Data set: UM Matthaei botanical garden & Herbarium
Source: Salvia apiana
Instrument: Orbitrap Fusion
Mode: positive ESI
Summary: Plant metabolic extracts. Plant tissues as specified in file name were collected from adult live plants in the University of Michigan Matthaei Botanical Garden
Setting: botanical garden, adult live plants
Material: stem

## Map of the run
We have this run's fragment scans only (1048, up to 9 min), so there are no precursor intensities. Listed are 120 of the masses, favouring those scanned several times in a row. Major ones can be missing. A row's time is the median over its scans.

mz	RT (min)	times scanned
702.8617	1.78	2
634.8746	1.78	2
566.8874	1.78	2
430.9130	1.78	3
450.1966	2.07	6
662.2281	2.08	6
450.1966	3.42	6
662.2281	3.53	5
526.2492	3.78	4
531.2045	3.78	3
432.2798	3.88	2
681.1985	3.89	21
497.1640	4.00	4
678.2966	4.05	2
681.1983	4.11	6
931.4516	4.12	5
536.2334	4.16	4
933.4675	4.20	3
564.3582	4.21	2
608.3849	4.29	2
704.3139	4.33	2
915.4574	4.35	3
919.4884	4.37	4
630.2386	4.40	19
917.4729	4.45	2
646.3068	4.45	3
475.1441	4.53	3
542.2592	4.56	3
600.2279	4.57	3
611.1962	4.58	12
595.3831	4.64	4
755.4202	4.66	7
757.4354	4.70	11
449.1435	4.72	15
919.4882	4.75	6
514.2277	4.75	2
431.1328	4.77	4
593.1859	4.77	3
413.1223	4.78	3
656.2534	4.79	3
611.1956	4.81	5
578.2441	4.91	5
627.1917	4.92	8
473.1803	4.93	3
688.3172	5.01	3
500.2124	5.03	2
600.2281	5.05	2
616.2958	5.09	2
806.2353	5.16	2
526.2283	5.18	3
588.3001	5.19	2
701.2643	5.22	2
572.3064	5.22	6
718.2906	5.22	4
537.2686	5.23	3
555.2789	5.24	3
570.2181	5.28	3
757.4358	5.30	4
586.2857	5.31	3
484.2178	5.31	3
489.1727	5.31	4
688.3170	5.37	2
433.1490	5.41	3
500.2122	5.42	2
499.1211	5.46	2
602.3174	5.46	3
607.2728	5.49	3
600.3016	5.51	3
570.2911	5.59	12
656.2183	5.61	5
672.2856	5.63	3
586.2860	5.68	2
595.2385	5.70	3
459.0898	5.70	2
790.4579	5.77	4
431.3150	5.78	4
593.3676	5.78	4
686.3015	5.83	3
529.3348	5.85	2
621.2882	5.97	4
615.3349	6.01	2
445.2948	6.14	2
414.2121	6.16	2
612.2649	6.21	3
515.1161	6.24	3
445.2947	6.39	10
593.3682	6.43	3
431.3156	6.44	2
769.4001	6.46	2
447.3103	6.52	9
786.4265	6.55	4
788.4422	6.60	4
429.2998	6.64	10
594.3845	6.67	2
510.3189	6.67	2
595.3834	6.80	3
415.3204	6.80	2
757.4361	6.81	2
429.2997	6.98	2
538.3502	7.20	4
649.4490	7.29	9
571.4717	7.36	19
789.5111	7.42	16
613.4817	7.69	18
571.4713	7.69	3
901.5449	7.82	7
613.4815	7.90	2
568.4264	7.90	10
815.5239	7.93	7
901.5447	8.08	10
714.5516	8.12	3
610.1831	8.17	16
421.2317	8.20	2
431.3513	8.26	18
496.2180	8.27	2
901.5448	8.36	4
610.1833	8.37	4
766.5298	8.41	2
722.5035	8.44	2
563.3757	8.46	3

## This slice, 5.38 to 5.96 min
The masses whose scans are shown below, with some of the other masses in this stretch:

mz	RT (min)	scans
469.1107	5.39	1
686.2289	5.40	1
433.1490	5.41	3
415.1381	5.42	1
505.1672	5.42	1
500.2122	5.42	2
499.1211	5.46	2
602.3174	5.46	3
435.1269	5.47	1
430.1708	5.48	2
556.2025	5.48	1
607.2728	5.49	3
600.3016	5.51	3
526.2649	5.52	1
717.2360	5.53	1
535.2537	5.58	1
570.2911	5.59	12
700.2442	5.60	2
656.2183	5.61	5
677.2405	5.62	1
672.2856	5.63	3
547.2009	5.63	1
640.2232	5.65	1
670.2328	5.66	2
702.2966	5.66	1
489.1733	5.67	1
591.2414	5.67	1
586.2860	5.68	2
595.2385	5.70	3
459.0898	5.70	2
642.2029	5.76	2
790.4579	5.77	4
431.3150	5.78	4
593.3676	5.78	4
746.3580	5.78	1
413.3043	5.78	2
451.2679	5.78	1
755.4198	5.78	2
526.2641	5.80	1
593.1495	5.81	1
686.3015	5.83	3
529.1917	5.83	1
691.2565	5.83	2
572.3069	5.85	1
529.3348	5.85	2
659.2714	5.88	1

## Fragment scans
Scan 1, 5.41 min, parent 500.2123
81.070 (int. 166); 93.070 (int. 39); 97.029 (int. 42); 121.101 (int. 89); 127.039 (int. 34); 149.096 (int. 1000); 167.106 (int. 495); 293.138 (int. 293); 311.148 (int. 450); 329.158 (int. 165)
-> Ion C23H34NO11+, likely [M+NH4]+ of C23H30O11; structure open. Likely class: Saccharolipids.
Peak formulas, by exact mass: 81.070: C6H9+; 97.029: C5H5O2+; 121.101: C9H13+; 149.096: C10H13O+; 167.106: C10H15O2+; 293.138: C16H21O5+; 311.148: C16H23O6+; 329.158: C16H25O7+

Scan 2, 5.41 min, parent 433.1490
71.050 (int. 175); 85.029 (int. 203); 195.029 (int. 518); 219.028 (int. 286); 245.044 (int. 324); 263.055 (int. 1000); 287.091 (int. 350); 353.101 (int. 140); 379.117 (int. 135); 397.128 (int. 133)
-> Ion formula C22H25O9+; adduct and structure open.
Peak formulas, by exact mass: 71.050: C4H7O+; 85.029: C4H5O2+; 195.029: C9H7O5+; 219.028: C11H7O5+; 245.044: C13H9O5+; 263.055: C13H11O6+; 287.091: C16H15O5+; 353.101: C20H17O6+; 379.117: C22H19O6+ (loss of 3 H2O); 397.128: C22H21O7+ (loss of 2 H2O)

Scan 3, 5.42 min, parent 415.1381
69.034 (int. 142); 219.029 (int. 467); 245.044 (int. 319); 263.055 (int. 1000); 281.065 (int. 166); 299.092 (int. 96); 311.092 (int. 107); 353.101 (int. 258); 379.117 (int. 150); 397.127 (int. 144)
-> Ion formula C22H23O8+; adduct and structure open.
Peak formulas, by exact mass: 69.034: C4H5O+; 219.029: C11H7O5+; 245.044: C13H9O5+; 263.055: C13H11O6+; 281.065: C13H13O7+; 299.092: C17H15O5+; 311.092: C18H15O5+; 353.101: C20H17O6+ (loss of C2H6O2); 379.117: C22H19O6+ (loss of 2 H2O); 397.127: C22H21O7+ (loss of H2O)

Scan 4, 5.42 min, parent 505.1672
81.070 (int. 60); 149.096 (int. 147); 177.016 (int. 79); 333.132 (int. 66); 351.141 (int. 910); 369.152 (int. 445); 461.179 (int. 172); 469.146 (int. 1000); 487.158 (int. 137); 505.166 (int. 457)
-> Appears at about the same time as scan 1, and the two masses fit one molecule, C23H30O11, as [M+NH4]+ there and [M+Na]+ here. That would make the ion C23H30NaO11+.
Peak formulas, by exact mass: 81.070: C6H9+; 149.096: C10H13O+; 177.016: C7H6NaO4+; 351.141: C16H24NaO7+; 369.152: C16H26NaO8+; 461.179: C22H30NaO9+ (loss of CO2); 487.158: C23H28NaO10+ (loss of H2O); 505.166: precursor
Possible structures for C23H30O11 [M+Na]+ (probability): 12% CC(C)(O)C1CC=C(C(=O)OCC2OC(Oc3ccc(O)c(C(=O)O)c3)C(O)C(O)C2O)CC1 (in silico); 5% CC(C)(O)C1CC=C(C(=O)OCC2OC(Oc3ccc(C(=O)O)c(O)c3)C(O)C(O)C2O)CC1 (in silico); 83% other

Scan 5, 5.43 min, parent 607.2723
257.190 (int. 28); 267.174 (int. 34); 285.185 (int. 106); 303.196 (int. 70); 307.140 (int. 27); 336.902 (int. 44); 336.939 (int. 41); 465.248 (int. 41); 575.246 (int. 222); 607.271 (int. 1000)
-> Tentative composition C29H44NaO12+.
Peak formulas, by exact mass: 257.190: C18H25O+; 267.174: C19H23O+; 285.185: C19H25O2+; 303.196: C19H27O3+; 307.140: C13H23O8+; 575.246: C28H40NaO11+ (loss of CH4O); 607.271: precursor

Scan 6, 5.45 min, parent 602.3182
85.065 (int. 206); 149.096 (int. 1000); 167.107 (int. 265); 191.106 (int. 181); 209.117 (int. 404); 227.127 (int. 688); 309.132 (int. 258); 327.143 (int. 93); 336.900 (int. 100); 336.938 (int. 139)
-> Ion C29H48NO12+, likely [M+NH4]+ of C29H44O12; structure open.
Peak formulas, by exact mass: 85.065: C5H9O+; 149.096: C10H13O+; 167.107: C10H15O2+; 191.106: C12H15O2+; 209.117: C12H17O3+; 227.127: C12H19O4+; 309.132: C16H21O6+; 327.143: C16H23O7+

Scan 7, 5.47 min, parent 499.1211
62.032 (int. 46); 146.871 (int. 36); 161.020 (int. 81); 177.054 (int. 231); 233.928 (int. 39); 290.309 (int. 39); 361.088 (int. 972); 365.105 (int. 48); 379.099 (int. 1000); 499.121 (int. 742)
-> Ion C23H24NaO11+, likely [M+Na]+ of C23H24O11; structure open. Likely class: Cinnamic acids and derivatives.
Peak formulas, by exact mass: 161.020: C7H6NaO3+; 177.054: C10H9O3+; 361.088: C16H18NaO8+; 379.099: C16H20NaO9+; 499.121: precursor
Possible structures for C23H24O11 [M+Na]+ (probability): 49% COc1cc(C=CC(=O)OCC2OC(Oc3ccccc3C(=O)O)C(O)C(O)C2O)ccc1O; 51% other

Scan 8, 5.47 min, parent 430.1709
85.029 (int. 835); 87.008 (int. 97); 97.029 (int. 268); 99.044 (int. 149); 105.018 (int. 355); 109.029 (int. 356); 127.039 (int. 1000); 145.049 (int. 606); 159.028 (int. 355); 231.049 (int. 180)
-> Tentatively C=CCc1ccc(OC2OC(COC(=O)CC(=O)O)C(O)C(O)C2O)c(OC)c1 or a related isomer (C19H24O10, [M+NH4]+).
Peak formulas, by exact mass: 85.029: C4H5O2+; 87.008: C3H3O3+; 97.029: C5H5O2+; 99.044: C5H7O2+; 105.018: C3H5O4+; 109.029: C6H5O2+; 127.039: C6H7O3+; 145.049: C6H9O4+; 159.028: C6H7O5+; 231.049: C9H11O7+
Possible structures for C19H24O10 [M+NH4]+ (probability): 26% C=CCc1ccc(OC2OC(COC(=O)CC(=O)O)C(O)C(O)C2O)c(OC)c1; 74% other

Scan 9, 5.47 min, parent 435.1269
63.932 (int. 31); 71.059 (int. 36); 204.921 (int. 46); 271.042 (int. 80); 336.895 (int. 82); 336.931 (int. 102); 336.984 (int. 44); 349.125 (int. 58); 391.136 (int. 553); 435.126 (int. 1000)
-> Elutes with scan 8, and the two masses fit one molecule, C19H24O10, as [M+NH4]+ there and [M+Na]+ here. The ion is then C19H24NaO10+.
Peak formulas, by exact mass: 271.042: C9H12NaO8+; 349.125: C16H22NaO7+ (loss of C3H2O3); 391.136: C18H24NaO8+ (loss of CO2); 435.126: precursor
Possible structures for C19H24O10 [M+Na]+ (probability): 24% C=CCc1ccc(OC2OC(COC(=O)CC(=O)O)C(O)C(O)C2O)c(OC)c1; 76% other

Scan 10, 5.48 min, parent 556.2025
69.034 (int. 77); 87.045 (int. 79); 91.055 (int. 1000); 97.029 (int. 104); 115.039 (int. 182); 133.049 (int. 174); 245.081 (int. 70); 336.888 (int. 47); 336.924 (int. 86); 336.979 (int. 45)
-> Ion C25H34NO13+, likely [M+NH4]+ of C25H30O13; structure open.
Peak formulas, by exact mass: 69.034: C4H5O+; 87.045: C4H7O2+; 91.055: C7H7+; 97.029: C5H5O2+; 115.039: C5H7O3+; 133.049: C5H9O4+; 245.081: C14H13O4+
Possible structures for C25H30O13 [M+NH4]+ (probability): 8% O=C(OCc1ccccc1)c1cc(O)ccc1OC1OC(COC2OCC(O)C(O)C2O)C(O)C(O)C1O (in silico); 5% O=C(OCc1ccccc1)c1c(O)cccc1OC1OC(COC2OCC(O)C(O)C2O)C(O)C(O)C1O (in silico); 4% O=C(OCc1ccccc1)c1ccc(OC2OC(COC3OCC(O)C(O)C3O)C(O)C(O)C2O)cc1O; 83% other

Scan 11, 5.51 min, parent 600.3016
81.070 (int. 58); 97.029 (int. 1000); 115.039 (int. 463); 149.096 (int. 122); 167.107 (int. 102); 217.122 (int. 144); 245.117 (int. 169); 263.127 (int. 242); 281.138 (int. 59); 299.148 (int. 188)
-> Tentative composition C29H46NO12+.
Peak formulas, by exact mass: 81.070: C6H9+; 97.029: C5H5O2+; 115.039: C5H7O3+; 149.096: C10H13O+; 167.107: C10H15O2+; 217.122: C14H17O2+; 245.117: C15H17O3+; 263.127: C15H19O4+; 281.138: C15H21O5+; 299.148: C15H23O6+

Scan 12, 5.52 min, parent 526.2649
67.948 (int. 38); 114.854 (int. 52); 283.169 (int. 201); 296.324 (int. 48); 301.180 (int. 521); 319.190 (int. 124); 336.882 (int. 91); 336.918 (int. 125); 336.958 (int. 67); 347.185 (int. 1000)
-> Ion C26H40NO10+, likely [M+NH4]+ of C26H36O10; structure open.
Peak formulas, by exact mass: 283.169: C19H23O2+; 301.180: C19H25O3+; 319.190: C19H27O4+; 347.185: C20H27O5+

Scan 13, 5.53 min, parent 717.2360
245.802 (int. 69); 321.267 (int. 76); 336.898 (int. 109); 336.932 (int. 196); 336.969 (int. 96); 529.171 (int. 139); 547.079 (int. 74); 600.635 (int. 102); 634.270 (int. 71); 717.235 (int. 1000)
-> Tentative composition C33H42NaO16+. This scan alone may not settle the call.

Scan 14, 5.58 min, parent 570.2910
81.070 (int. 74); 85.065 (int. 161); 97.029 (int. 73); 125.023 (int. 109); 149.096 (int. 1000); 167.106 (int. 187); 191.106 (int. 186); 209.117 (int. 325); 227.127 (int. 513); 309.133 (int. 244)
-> Ion C28H44NO11+, likely [M+NH4]+ of C28H40O11; structure open.
Peak formulas, by exact mass: 81.070: C6H9+; 85.065: C5H9O+; 97.029: C5H5O2+; 125.023: C6H5O3+; 149.096: C10H13O+; 167.106: C10H15O2+; 191.106: C12H15O2+; 209.117: C12H17O3+; 227.127: C12H19O4+; 309.133: C16H21O6+

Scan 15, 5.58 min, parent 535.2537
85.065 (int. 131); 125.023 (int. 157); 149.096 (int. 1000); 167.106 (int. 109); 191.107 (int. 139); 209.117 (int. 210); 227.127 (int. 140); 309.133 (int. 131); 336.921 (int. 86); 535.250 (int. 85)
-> Appears at about the same time as scan 14, and the two masses fit one molecule, C28H40O11, as [M+NH4]+ there and [M+H-H2O]+ here. So this ion is probably C28H39O10+.
Peak formulas, by exact mass: 85.065: C5H9O+; 125.023: C6H5O3+; 149.096: C10H13O+; 167.106: C10H15O2+; 191.107: C12H15O2+; 209.117: C12H17O3+; 227.127: C12H19O4+; 309.133: C16H21O6+; 535.250: precursor

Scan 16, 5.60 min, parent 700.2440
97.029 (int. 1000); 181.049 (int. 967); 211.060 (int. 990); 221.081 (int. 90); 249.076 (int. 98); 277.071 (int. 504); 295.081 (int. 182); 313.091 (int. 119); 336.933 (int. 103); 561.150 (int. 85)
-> Ion C31H42NO17+, likely [M+NH4]+ of C31H38O17; structure open.
Peak formulas, by exact mass: 97.029: C5H5O2+; 181.049: C9H9O4+; 211.060: C10H11O5+; 221.081: C12H13O4+; 249.076: C13H13O5+; 277.071: C14H13O6+; 295.081: C14H15O7+; 313.091: C14H17O8+

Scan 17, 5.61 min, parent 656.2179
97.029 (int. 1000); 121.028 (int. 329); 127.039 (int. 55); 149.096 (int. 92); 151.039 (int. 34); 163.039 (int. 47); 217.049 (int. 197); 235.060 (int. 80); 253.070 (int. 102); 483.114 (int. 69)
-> Ion C29H38NO16+, likely [M+NH4]+ of C29H34O16; structure open.
Peak formulas, by exact mass: 97.029: C5H5O2+; 121.028: C7H5O2+; 127.039: C6H7O3+; 149.096: C10H13O+; 163.039: C9H7O3+; 217.049: C12H9O4+; 235.060: C12H11O5+; 253.070: C12H13O6+; 483.114: C21H23O13+

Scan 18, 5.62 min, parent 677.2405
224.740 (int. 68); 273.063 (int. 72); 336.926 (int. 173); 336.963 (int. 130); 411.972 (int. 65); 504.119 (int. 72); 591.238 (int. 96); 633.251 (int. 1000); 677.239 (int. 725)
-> Tentative composition C31H42NaO15+. This scan alone may not settle the call.
Peak formulas, by exact mass: 591.238: C28H40NaO12+ (loss of C3H2O3); 633.251: C30H42NaO13+ (loss of CO2); 677.239: precursor

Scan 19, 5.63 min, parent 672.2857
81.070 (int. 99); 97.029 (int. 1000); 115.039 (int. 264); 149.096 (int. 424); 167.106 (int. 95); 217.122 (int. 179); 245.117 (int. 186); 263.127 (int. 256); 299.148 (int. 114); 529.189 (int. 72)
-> Ion C31H46NO15+, likely [M+NH4]+ of C31H42O15; structure open. Likely class: Saccharolipids.
Peak formulas, by exact mass: 81.070: C6H9+; 97.029: C5H5O2+; 115.039: C5H7O3+; 149.096: C10H13O+; 167.106: C10H15O2+; 217.122: C14H17O2+; 245.117: C15H17O3+; 263.127: C15H19O4+; 299.148: C15H23O6+; 529.189: C24H33O13+

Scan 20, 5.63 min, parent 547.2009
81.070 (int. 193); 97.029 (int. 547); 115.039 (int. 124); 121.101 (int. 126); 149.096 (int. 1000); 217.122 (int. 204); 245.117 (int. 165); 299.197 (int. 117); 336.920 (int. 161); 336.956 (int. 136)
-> Tentative formulas, best first: C24H35O14+, score 0.57. If right, neutral C24H34O14, [M+H]+. Under C24H35O14+: assigned ions: 245.117 C15H17O3+, 217.122 C14H17O2+, 149.096 C10H13O+, 121.101 C9H13+, 115.039 C5H7O3+, 97.029 C5H5O2+, 81.070 C6H9+.

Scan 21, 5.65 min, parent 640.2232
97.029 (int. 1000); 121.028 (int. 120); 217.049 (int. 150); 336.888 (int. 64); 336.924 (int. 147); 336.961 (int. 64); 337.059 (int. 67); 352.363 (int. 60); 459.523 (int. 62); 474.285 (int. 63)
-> Ion C29H38NO15+, likely [M+NH4]+ of C29H34O15; structure open.
Peak formulas, by exact mass: 97.029: C5H5O2+; 121.028: C7H5O2+; 217.049: C12H9O4+
Possible structures for C29H34O15 [M+NH4]+ (probability): 13% O=C(O)CC(=O)OCC1OC(OCCc2ccccc2)C(OC2OCC(O)(COC(=O)c3ccc(O)cc3)C2O)C(O)C1O (in silico); 3% CCc1ccc(OC2OC(COC(=O)CC(=O)O)C(O)C(O)C2OC2OCC(O)(COC(=O)c3ccc(O)cc3)C2O)cc1 (in silico); 84% other

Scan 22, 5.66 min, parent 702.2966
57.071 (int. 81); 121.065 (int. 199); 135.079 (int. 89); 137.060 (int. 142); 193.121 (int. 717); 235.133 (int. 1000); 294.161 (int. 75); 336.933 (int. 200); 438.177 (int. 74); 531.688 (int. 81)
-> Tentative composition C32H48NO16+.
Peak formulas, by exact mass: 57.071: C4H9+; 121.065: C8H9O+; 137.060: C8H9O2+; 193.121: C12H17O2+; 235.133: C14H19O3+; 438.177: C21H28NO9+

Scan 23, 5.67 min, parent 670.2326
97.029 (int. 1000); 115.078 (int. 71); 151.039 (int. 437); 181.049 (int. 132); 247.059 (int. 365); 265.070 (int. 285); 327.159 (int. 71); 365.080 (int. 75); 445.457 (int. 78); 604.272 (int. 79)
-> Ion C30H40NO16+, likely [M+NH4]+ of C30H36O16; structure open.
Peak formulas, by exact mass: 97.029: C5H5O2+; 151.039: C8H7O3+; 181.049: C9H9O4+; 247.059: C13H11O5+; 265.070: C13H13O6+; 327.159: C20H23O4+; 365.080: C24H13O4+

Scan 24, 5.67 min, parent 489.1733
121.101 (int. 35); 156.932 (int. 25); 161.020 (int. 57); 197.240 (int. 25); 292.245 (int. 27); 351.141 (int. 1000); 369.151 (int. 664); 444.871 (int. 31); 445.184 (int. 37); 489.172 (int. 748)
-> Ion C23H30NaO10+, likely [M+Na]+ of C23H30O10; structure open.
Peak formulas, by exact mass: 161.020: C7H6NaO3+; 351.141: C16H24NaO7+; 369.151: C16H26NaO8+; 489.172: precursor

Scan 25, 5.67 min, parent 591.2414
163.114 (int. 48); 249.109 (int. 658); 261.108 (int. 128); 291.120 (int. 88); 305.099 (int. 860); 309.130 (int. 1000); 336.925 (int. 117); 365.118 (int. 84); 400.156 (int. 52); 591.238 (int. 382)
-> Tentative composition C28H40NaO12+.
Peak formulas, by exact mass: 249.109: C12H18NaO4+; 261.108: C13H18NaO4+; 291.120: C14H20NaO5+; 305.099: C14H18NaO6+; 309.130: C14H22NaO6+; 591.238: precursor

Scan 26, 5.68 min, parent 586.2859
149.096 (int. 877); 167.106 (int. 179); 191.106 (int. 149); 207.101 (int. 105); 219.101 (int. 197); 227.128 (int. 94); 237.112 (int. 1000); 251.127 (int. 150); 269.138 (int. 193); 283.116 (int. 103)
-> Tentative composition C28H44NO12+.
Peak formulas, by exact mass: 149.096: C10H13O+; 167.106: C10H15O2+; 191.106: C12H15O2+; 207.101: C12H15O3+; 219.101: C13H15O3+; 227.128: C12H19O4+; 237.112: C13H17O4+; 251.127: C14H19O4+; 269.138: C14H21O5+; 283.116: C14H19O6+

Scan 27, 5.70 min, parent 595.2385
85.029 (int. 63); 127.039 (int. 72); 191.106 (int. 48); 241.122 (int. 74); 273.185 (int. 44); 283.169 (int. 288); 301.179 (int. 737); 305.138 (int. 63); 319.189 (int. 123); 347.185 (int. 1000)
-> Ion C29H39O13+, likely [M+H]+ of C29H38O13; structure open. Likely class: Prenol lipids.
Peak formulas, by exact mass: 85.029: C4H5O2+; 127.039: C6H7O3+; 191.106: C12H15O2+; 241.122: C16H17O2+; 273.185: C18H25O2+; 283.169: C19H23O2+; 301.179: C19H25O3+; 305.138: C17H21O5+; 319.189: C19H27O4+; 347.185: C20H27O5+

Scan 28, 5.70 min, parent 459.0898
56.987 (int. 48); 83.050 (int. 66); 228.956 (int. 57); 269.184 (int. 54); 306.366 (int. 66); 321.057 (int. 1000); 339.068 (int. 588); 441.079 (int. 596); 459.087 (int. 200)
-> Ion C20H20NaO11+, likely [M+Na]+ of C20H20O11; structure open.
Peak formulas, by exact mass: 321.057: C13H14NaO8+; 339.068: C13H16NaO9+; 441.079: C20H18NaO10+ (loss of H2O); 459.087: precursor

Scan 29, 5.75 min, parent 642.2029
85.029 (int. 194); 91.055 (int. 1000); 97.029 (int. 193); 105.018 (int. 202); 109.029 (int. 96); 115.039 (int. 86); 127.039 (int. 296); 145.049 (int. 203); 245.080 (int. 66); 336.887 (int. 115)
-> Ion C28H36NO16+, likely [M+NH4]+ of C28H32O16; structure open.
Peak formulas, by exact mass: 85.029: C4H5O2+; 91.055: C7H7+; 97.029: C5H5O2+; 105.018: C3H5O4+; 109.029: C6H5O2+; 115.039: C5H7O3+; 127.039: C6H7O3+; 145.049: C6H9O4+; 245.080: C14H13O4+

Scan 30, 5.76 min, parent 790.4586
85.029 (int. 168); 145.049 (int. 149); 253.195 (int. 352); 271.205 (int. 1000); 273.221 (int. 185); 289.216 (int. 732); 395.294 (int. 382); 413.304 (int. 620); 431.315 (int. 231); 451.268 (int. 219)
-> Ion C39H68NO15+, likely [M+NH4]+ of C39H64O15; structure open. Likely class: Steroids and steroid derivatives.
Peak formulas, by exact mass: 85.029: C4H5O2+; 145.049: C6H9O4+; 253.195: C19H25+; 271.205: C19H27O+; 273.221: C19H29O+; 289.216: C19H29O2+; 395.294: C27H39O2+; 413.304: C27H41O3+; 431.315: C27H43O4+; 451.268: C25H39O7+

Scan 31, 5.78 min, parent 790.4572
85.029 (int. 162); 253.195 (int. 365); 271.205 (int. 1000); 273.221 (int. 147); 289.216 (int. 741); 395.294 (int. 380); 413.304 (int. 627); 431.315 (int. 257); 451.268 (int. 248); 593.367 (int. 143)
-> Ion C39H68NO15+, likely [M+NH4]+ of C39H64O15; structure open. Likely class: Steroids and steroid derivatives.
Peak formulas, by exact mass: 85.029: C4H5O2+; 253.195: C19H25+; 271.205: C19H27O+; 273.221: C19H29O+; 289.216: C19H29O2+; 395.294: C27H39O2+; 413.304: C27H41O3+; 431.315: C27H43O4+; 451.268: C25H39O7+; 593.367: C33H53O9+

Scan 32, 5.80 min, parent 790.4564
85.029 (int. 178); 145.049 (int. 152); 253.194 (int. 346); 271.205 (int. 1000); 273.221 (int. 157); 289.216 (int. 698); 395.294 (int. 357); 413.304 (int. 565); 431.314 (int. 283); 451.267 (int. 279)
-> Ion C39H68NO15+, likely [M+NH4]+ of C39H64O15; structure open. Likely class: Steroids and steroid derivatives.
Peak formulas, by exact mass: 85.029: C4H5O2+; 145.049: C6H9O4+; 253.194: C19H25+; 271.205: C19H27O+; 273.221: C19H29O+; 289.216: C19H29O2+; 395.294: C27H39O2+; 413.304: C27H41O3+; 431.314: C27H43O4+; 451.267: C25H39O7+

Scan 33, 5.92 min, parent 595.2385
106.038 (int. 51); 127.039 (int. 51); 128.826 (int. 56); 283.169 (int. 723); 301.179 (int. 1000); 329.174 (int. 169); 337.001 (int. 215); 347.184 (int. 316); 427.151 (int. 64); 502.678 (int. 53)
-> Ion formula C29H39O13+; adduct and structure open.
Peak formulas, by exact mass: 127.039: C6H7O3+; 283.169: C19H23O2+; 301.179: C19H25O3+; 329.174: C20H25O4+; 347.184: C20H27O5+

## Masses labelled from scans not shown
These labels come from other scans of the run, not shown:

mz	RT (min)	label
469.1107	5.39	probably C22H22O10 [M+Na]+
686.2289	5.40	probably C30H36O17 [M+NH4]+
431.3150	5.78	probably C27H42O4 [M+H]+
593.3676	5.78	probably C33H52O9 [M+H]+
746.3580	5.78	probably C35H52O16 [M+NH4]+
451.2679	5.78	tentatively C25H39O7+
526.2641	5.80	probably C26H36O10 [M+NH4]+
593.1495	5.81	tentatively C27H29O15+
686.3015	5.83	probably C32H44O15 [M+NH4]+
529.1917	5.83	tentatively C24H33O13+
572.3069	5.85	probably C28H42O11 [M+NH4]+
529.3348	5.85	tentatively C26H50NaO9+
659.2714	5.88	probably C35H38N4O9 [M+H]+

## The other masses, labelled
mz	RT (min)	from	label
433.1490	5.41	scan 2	C22H25O9+
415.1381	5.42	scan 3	C22H23O8+
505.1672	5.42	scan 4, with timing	probably [M+Na]+ of the molecule that gives 500.2122 (C23H30O11)
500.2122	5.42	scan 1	probably C23H30O11 [M+NH4]+
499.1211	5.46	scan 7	probably C23H24O11 [M+Na]+
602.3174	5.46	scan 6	probably C29H44O12 [M+NH4]+
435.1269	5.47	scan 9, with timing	probably [M+Na]+ of the molecule that gives 430.1708 (C19H24O10)
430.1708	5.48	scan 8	tentatively C=CCc1ccc(OC2OC(COC(=O)CC(=O)O)C(O)C(O)C2O)c(OC)c1 or an isomer, C19H24O10 [M+NH4]+
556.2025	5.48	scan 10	probably C25H30O13 [M+NH4]+
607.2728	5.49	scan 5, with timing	probably [M+Na]+ of the molecule that gives 602.3174 (C29H44O12)
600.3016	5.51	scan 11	tentatively C29H46NO12+
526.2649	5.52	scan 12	probably C26H36O10 [M+NH4]+
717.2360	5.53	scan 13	tentatively C33H42NaO16+
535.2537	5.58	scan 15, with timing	probably [M+H-H2O]+ of the molecule that gives 570.2911 (C28H40O11)
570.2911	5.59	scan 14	probably C28H40O11 [M+NH4]+
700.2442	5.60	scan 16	probably C31H38O17 [M+NH4]+
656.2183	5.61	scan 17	probably C29H34O16 [M+NH4]+
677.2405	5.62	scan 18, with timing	probably [M+Na]+ of the molecule that gives 672.2856 (C31H42O15)
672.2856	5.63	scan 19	probably C31H42O15 [M+NH4]+
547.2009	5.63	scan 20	no label
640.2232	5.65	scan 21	probably C29H34O15 [M+NH4]+
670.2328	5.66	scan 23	probably C30H36O16 [M+NH4]+
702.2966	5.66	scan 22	tentatively C32H48NO16+
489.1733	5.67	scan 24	probably C23H30O10 [M+Na]+
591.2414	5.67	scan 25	tentatively C28H40NaO12+
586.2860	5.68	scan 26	tentatively C28H44NO12+
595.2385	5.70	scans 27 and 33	probably C29H38O13 [M+H]+
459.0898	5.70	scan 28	probably C20H20O11 [M+Na]+
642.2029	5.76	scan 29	probably C28H32O16 [M+NH4]+
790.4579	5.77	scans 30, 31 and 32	probably C39H64O15 [M+NH4]+
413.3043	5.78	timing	probably [M+H-H2O]+ of the molecule that gives 431.3150 (C27H42O4)
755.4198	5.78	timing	probably [M+H-H2O]+ of the molecule that gives 790.4579 (C39H64O15)
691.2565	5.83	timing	probably [M+Na]+ of the molecule that gives 686.3015 (C32H44O15)

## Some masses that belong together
- At 5.42 min, 2 masses probably come from one molecule, C23H30O11: 500.2122 [M+NH4]+ and 505.1672 [M+Na]+.
- At 5.46 min, 2 masses probably come from one molecule, C29H44O12: 602.3174 [M+NH4]+ and 607.2728 [M+Na]+.
- At 5.48 min, 2 masses probably come from one molecule, tentatively C=CCc1ccc(OC2OC(COC(=O)CC(=O)O)C(O)C(O)C2O)c(OC)c1 or an isomer (C19H24O10): 430.1708 [M+NH4]+ and 435.1269 [M+Na]+.
- At 5.59 min, 2 masses probably come from one molecule, C28H40O11: 570.2911 [M+NH4]+ and 535.2537 [M+H-H2O]+.
- At 5.63 min, 2 masses probably come from one molecule, C31H42O15: 672.2856 [M+NH4]+ and 677.2405 [M+Na]+.
- At 5.77 min, 2 masses probably come from one molecule, C39H64O15: 790.4579 [M+NH4]+ and 755.4198 [M+H-H2O]+.
- At 5.78 min, 2 masses probably come from one molecule, C27H42O4: 431.3150 [M+H]+ and 413.3043 [M+H-H2O]+.
- At 5.83 min, 2 masses probably come from one molecule, C32H44O15: 686.3015 [M+NH4]+ and 691.2565 [M+Na]+.